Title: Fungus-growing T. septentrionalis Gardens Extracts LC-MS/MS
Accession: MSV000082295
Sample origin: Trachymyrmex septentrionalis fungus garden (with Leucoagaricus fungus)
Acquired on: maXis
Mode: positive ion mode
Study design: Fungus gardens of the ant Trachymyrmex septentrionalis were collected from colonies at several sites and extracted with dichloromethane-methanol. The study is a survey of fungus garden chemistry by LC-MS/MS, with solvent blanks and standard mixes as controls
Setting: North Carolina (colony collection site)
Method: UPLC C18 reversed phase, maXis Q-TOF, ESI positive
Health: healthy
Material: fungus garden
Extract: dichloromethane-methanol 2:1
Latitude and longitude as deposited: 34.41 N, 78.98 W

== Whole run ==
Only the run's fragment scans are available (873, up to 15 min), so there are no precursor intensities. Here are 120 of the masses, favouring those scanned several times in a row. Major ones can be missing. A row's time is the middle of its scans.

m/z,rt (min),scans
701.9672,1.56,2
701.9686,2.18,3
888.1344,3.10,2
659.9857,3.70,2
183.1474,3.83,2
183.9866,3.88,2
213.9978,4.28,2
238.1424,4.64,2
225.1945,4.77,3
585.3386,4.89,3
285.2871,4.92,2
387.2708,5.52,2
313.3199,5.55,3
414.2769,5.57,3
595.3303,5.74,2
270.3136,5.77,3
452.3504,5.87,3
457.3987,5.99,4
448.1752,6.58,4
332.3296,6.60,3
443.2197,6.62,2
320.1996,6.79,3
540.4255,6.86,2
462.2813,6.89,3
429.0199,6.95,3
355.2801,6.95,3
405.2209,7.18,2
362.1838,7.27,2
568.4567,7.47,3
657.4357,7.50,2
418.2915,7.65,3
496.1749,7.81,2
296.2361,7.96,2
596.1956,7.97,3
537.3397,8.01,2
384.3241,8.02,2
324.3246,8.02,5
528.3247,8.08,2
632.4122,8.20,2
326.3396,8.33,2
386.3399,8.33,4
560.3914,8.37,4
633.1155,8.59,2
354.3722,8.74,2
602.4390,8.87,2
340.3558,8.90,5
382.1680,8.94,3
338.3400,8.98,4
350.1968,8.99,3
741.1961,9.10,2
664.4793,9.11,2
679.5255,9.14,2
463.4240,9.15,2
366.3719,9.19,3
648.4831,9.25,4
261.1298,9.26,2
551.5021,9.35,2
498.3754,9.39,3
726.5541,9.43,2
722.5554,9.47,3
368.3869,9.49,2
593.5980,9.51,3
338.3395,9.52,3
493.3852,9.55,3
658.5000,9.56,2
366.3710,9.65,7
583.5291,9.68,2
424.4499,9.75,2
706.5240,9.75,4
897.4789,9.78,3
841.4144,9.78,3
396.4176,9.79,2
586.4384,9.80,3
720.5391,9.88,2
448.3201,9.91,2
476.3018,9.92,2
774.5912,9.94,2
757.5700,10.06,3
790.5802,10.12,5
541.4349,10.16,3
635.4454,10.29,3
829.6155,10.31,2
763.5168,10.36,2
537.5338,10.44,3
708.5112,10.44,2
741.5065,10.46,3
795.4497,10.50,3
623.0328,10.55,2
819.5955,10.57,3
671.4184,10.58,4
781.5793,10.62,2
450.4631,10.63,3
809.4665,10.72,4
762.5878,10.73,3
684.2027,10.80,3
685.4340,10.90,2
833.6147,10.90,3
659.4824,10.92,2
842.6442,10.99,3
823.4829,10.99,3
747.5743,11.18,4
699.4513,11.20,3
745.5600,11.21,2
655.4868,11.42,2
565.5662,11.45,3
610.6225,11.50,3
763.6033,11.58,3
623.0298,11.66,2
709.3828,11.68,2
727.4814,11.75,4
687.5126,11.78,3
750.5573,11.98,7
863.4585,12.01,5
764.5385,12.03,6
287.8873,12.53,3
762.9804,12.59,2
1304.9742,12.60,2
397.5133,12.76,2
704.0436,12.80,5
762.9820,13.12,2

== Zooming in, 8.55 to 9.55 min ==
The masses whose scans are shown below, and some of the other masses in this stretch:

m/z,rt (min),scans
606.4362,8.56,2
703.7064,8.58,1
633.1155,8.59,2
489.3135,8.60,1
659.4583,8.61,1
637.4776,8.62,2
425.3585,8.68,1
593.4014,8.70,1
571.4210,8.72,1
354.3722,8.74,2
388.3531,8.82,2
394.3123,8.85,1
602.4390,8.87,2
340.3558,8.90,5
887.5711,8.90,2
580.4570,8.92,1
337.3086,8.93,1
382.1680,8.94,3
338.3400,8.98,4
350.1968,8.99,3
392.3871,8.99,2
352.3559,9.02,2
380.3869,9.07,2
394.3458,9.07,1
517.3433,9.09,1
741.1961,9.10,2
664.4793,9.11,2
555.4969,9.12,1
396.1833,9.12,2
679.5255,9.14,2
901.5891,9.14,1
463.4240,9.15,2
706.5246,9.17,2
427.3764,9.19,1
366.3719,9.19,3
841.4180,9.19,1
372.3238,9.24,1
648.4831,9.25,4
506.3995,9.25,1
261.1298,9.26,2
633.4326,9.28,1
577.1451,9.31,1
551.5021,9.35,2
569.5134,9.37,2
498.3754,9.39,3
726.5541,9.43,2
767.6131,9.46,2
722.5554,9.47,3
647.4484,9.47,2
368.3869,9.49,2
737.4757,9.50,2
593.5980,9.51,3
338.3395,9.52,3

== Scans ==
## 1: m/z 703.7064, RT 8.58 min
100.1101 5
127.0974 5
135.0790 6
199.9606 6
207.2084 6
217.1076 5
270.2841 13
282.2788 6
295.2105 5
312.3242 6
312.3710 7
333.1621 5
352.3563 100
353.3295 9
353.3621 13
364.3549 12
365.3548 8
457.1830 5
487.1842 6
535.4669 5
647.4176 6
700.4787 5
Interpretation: Possibly a dimer of the ion at 352.3563. Ranked ion formulas (unconfirmed): C46H91N2O2+, score 0.29.

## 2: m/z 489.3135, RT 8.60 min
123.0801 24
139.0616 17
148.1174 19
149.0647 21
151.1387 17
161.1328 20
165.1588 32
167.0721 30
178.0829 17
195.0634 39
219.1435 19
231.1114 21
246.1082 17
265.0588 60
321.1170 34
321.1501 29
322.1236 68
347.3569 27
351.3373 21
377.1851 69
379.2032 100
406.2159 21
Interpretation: Tentative composition C29H46O4P+. This scan alone may not settle the call. Some main peaks are unassigned, so the spectrum may be mixed.

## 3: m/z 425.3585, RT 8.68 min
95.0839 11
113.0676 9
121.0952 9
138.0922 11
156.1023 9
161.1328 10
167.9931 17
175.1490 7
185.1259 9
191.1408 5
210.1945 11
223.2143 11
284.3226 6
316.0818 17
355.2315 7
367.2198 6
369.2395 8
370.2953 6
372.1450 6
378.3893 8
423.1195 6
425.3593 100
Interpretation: Fragments with one fitting formula: 161.1328 C12H17+, 138.0922 C8H12NO+.

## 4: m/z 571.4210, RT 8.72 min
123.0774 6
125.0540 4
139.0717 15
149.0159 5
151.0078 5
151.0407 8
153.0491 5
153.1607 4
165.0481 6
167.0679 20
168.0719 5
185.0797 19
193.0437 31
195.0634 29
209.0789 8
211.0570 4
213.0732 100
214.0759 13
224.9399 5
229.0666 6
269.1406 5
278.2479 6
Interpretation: Tentative composition C32H59O8+. This ion alone may not settle the call. Some main peaks are unassigned, so the spectrum may be mixed.

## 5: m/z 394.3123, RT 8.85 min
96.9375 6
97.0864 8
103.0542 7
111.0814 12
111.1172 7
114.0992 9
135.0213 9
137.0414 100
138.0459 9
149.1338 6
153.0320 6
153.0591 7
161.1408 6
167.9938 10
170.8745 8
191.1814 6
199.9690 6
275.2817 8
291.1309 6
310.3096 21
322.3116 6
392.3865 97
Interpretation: Fragments with one fitting formula: 161.1408 C6H17N4O+, 149.1338 C11H17+, 111.1172 C8H15+, 111.0814 C7H11O+, 103.0542 C8H7+.

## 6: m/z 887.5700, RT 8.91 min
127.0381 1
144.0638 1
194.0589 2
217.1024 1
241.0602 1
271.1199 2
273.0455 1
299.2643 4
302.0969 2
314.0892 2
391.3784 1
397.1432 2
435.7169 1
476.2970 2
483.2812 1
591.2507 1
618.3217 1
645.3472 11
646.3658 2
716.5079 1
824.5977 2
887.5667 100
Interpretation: Tentative composition C55H75N4O6+. Likely class: Tetrapyrroles and derivatives. This scan alone may not settle the call.
Peak assignments:
  127.0381: C6H7O3+
  217.1024: C17H13+
  241.0602: C13H9N2O3+
  302.0969: C23H12N+
  314.0892: C16H14N2O5+•
  391.3784: C24H47N4+
  476.2970: C34H38NO+
  483.2812: C35H35N2+
  591.2507: C36H35N2O6+
  618.3217: C40H44NO5+
  645.3472: C40H45N4O4+
  646.3658: C41H48N3O4+
  716.5079: C49H66NO3+
  887.5667: C55H75N4O6+ (precursor)
Possible structures for C55H74N4O6 [M+H]+ (probability):
  14% Bacteriochlorophyll B, CC=C1c2cc3[nH]c4c(c3C)C(=O)C(C(=O)OC)c4c3nc(cc4[nH]c(cc(n2)C1C)c(C(C)=O)c4C)C(C)C3CCC(=O)OCC=C(C)CCCC(C)CCCC(C)CCCC(C)C
  3% C=Cc1c(=CO)c2cc3nc(c4c5nc(cc6[nH]c(cc1[nH]2)c(C)c6CC)=C(C)C5=C(O)C4C(=O)OC)C(CCC(=O)OCC=C(C)CCCC(C)CCCC(C)CCCC(C)C)C3C
  3% C=CC1=C(C)c2cc3[nH]c(c4c5[nH]c(cc6nc(cc1n2)C(CO)=C6CC)c(C)c5C(O)=C4C(=O)OC)C(CCC(=O)OCC=C(C)CCCC(C)CCCC(C)CCCC(C)C)C3C
  3% C=Cc1c(C)c2cc3nc(c4c5[nH]c(cc6nc(cc1[nH]2)C(CO)=C6CC)c(C)c5C(O)=C4C(=O)OC)C(CCC(=O)OCC=C(C)CCCC(C)CCCC(C)CCCC(C)C)C3C
  77% none of these

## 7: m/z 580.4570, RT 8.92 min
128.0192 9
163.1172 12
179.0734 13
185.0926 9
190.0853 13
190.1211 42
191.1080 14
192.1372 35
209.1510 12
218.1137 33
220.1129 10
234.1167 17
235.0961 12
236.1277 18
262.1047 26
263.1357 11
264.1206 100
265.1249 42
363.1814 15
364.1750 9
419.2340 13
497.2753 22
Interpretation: Tentative composition C34H62NO6+. This ion alone may not settle the call.

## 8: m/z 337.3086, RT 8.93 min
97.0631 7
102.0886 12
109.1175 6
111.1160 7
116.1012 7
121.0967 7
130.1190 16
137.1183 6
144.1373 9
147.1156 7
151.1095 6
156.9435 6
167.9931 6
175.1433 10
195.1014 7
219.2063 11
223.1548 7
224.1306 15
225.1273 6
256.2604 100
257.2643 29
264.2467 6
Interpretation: Fragments with one fitting formula: 121.0967 C4H13N2O2+, 111.1160 C8H15+.

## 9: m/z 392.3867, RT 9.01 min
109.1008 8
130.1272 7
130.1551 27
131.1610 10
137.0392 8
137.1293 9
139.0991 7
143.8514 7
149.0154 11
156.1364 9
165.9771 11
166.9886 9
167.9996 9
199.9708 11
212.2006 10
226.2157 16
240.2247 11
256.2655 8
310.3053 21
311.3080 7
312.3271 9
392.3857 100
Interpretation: Tentative composition C26H50NO+. This scan alone may not settle the call.

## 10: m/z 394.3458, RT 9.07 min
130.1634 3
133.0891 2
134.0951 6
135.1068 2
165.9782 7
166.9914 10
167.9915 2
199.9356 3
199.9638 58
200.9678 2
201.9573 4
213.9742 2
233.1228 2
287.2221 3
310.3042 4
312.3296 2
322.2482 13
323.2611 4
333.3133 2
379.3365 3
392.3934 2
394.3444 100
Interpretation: Tentative composition C28H44N+. This scan alone may not settle the call.

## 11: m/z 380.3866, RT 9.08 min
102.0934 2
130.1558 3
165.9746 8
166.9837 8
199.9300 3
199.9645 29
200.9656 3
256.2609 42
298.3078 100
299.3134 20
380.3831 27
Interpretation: Tentative composition C25H50NO+. This scan alone may not settle the call.

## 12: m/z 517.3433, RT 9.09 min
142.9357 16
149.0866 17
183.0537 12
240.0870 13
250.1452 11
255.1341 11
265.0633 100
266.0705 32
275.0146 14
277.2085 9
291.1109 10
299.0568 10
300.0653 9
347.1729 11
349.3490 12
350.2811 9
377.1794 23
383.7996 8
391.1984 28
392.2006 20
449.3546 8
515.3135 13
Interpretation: Tentative composition C31H50O4P+. This scan alone may not settle the call. Some main peaks are unassigned, so the spectrum may be mixed.

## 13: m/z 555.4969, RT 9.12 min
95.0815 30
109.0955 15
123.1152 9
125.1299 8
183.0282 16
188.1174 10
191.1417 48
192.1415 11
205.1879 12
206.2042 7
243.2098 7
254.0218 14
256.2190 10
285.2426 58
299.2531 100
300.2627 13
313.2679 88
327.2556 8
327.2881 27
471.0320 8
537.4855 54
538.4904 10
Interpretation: The ion is C34H67O5+. Some main peaks are unassigned, so the spectrum may be mixed.

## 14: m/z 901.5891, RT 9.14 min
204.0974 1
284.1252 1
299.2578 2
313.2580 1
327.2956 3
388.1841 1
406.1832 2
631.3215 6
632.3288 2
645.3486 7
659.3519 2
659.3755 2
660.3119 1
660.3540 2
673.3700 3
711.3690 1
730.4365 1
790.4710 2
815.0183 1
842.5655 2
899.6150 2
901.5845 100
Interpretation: Not annotated.

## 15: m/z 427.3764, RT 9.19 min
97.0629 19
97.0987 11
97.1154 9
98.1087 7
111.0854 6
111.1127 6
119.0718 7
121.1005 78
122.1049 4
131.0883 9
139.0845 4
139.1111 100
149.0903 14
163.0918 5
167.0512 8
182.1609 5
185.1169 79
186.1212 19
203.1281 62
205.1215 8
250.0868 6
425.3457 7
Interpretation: C26H51O4+; most likely C26H50O4 as [M+H]+. No structure assigned. Likely class: Fatty Acyls. This scan alone may not settle the call.
Peak assignments:
  121.1005: C9H13+
  139.1111: C9H15O+
  185.1169: C10H17O3+
  203.1281: C10H19O4+
Possible structures for C26H50O4 [M+H]+ (probability):
  10% Dioctyl sebacate, CCCCCCCCOC(=O)CCCCCCCCC(=O)OCCCCCCCC
  6% Hexacosanedioate, O=C(O)CCCCCCCCCCCCCCCCCCCCCCCCC(=O)O
  3% bis (2ethylhexyl) sebacate, CCCCC(CC)COC(=O)CCCCCCCCC(=O)OCC(CC)CCCC
  81% none of these

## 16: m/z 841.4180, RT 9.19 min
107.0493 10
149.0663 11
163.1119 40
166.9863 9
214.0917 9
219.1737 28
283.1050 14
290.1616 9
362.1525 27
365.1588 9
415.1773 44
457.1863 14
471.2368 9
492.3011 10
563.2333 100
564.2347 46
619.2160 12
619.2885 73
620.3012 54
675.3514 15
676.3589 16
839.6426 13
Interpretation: Tentative composition C49H61O12+. Likely class: Carboxylic acids and derivatives. This scan alone may not settle the call.
Peak assignments:
  107.0493: C7H7O+
  163.1119: C11H15O+
  219.1737: C15H23O+
  362.1525: C23H22O4+•
  365.1588: C19H25O7+
  415.1773: C23H27O7+
  457.1863: C25H29O8+
  471.2368: C27H35O7+
  619.2160: C34H35O11+
  619.2885: C36H43O9+
  620.3012: C36H44O9+•

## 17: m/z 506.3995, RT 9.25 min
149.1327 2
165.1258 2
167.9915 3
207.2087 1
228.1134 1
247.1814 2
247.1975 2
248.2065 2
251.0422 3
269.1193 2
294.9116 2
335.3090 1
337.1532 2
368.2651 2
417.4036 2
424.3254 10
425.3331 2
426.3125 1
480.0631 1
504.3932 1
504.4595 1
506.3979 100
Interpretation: Fragments with one fitting formula: 149.1327 C11H17+.

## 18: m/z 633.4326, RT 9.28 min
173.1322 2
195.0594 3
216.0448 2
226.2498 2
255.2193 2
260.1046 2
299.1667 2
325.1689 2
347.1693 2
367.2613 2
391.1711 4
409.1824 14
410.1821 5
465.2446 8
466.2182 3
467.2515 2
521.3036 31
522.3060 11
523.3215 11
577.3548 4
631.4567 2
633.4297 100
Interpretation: Tentative composition C35H62NaO8+.

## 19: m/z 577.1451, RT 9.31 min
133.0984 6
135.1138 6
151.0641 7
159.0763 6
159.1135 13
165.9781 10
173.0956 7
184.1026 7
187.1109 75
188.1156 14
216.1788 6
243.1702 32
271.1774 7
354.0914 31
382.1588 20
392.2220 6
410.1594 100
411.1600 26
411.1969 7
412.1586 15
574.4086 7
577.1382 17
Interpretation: No confident match or formula.

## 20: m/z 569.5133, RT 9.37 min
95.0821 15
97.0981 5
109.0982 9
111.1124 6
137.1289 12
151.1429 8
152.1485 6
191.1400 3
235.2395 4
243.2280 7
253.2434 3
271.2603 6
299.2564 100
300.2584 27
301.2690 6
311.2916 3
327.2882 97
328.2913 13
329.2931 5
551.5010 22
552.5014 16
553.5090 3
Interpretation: Tentative composition C35H69O5+. This ion alone may not settle the call.
Peak assignments:
  299.2564: C18H35O3+
  327.2882: C20H39O3+
  551.5010: C35H67O4+

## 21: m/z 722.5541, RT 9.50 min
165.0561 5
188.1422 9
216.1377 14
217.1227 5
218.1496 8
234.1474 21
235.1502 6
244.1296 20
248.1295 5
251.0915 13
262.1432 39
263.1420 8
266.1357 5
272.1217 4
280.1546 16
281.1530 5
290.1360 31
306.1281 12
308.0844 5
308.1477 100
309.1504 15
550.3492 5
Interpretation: Ranked ion formulas (unconfirmed): C42H76NO8+, score 0.65. If right, neutral C42H75NO8, [M+H]+. If C42H76NO8+: fragments: 308.1477 C16H22NO5+, 281.1530 C19H21O2+, 280.1546 C15H22NO4+, 263.1420 C19H19O+, 262.1432 C15H20NO3+, 251.0915 C13H15O5+, 248.1295 C14H18NO3+, 234.1474 C14H20NO2+, 217.1227 C14H17O2+, 216.1377 C14H18NO+, 188.1422 C13H18N+.

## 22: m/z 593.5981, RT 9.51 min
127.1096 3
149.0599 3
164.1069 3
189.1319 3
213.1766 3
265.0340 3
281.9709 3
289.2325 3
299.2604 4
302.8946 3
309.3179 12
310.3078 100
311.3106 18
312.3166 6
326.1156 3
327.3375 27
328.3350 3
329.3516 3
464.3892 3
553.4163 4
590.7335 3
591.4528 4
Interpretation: Tentative composition C38H77N2O2+.

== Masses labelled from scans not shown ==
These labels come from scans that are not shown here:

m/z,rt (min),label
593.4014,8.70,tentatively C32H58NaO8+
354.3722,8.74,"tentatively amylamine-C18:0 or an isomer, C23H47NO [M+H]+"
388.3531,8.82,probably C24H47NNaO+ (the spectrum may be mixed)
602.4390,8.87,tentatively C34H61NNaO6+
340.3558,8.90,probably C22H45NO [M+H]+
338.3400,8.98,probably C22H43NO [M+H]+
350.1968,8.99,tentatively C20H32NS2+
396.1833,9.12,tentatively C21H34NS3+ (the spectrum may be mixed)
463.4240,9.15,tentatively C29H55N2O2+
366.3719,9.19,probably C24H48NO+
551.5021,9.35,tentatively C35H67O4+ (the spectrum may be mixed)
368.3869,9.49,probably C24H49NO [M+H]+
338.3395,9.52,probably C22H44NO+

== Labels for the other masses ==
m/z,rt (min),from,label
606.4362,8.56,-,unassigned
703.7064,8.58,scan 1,unassigned
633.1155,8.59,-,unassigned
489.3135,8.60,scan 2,tentatively C29H46O4P+ (the spectrum may be mixed)
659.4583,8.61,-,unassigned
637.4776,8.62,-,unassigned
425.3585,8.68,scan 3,unassigned
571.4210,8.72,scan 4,tentatively C32H59O8+ (the spectrum may be mixed)
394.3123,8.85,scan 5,unassigned
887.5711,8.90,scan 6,tentatively C55H75N4O6+
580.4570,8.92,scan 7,tentatively C34H62NO6+
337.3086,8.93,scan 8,unassigned
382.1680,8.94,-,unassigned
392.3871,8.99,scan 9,tentatively C26H50NO+
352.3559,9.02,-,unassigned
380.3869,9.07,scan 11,tentatively C25H50NO+
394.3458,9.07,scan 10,tentatively C28H44N+
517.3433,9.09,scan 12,tentatively C31H50O4P+ (the spectrum may be mixed)
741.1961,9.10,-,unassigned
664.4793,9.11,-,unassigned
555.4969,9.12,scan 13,probably C34H67O5+ (the spectrum may be mixed)
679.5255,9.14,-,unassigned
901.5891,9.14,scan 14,unassigned
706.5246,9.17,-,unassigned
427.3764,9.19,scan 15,probably C26H50O4 [M+H]+
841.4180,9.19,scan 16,tentatively C49H61O12+
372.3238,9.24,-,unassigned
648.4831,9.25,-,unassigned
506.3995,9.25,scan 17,unassigned
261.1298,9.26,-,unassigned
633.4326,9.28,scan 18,tentatively C35H62NaO8+
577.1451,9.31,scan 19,unassigned
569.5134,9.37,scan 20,tentatively C35H69O5+
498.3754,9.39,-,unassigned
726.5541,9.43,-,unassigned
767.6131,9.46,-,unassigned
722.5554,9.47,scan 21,unassigned
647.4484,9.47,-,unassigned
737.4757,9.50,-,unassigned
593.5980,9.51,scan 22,tentatively C38H77N2O2+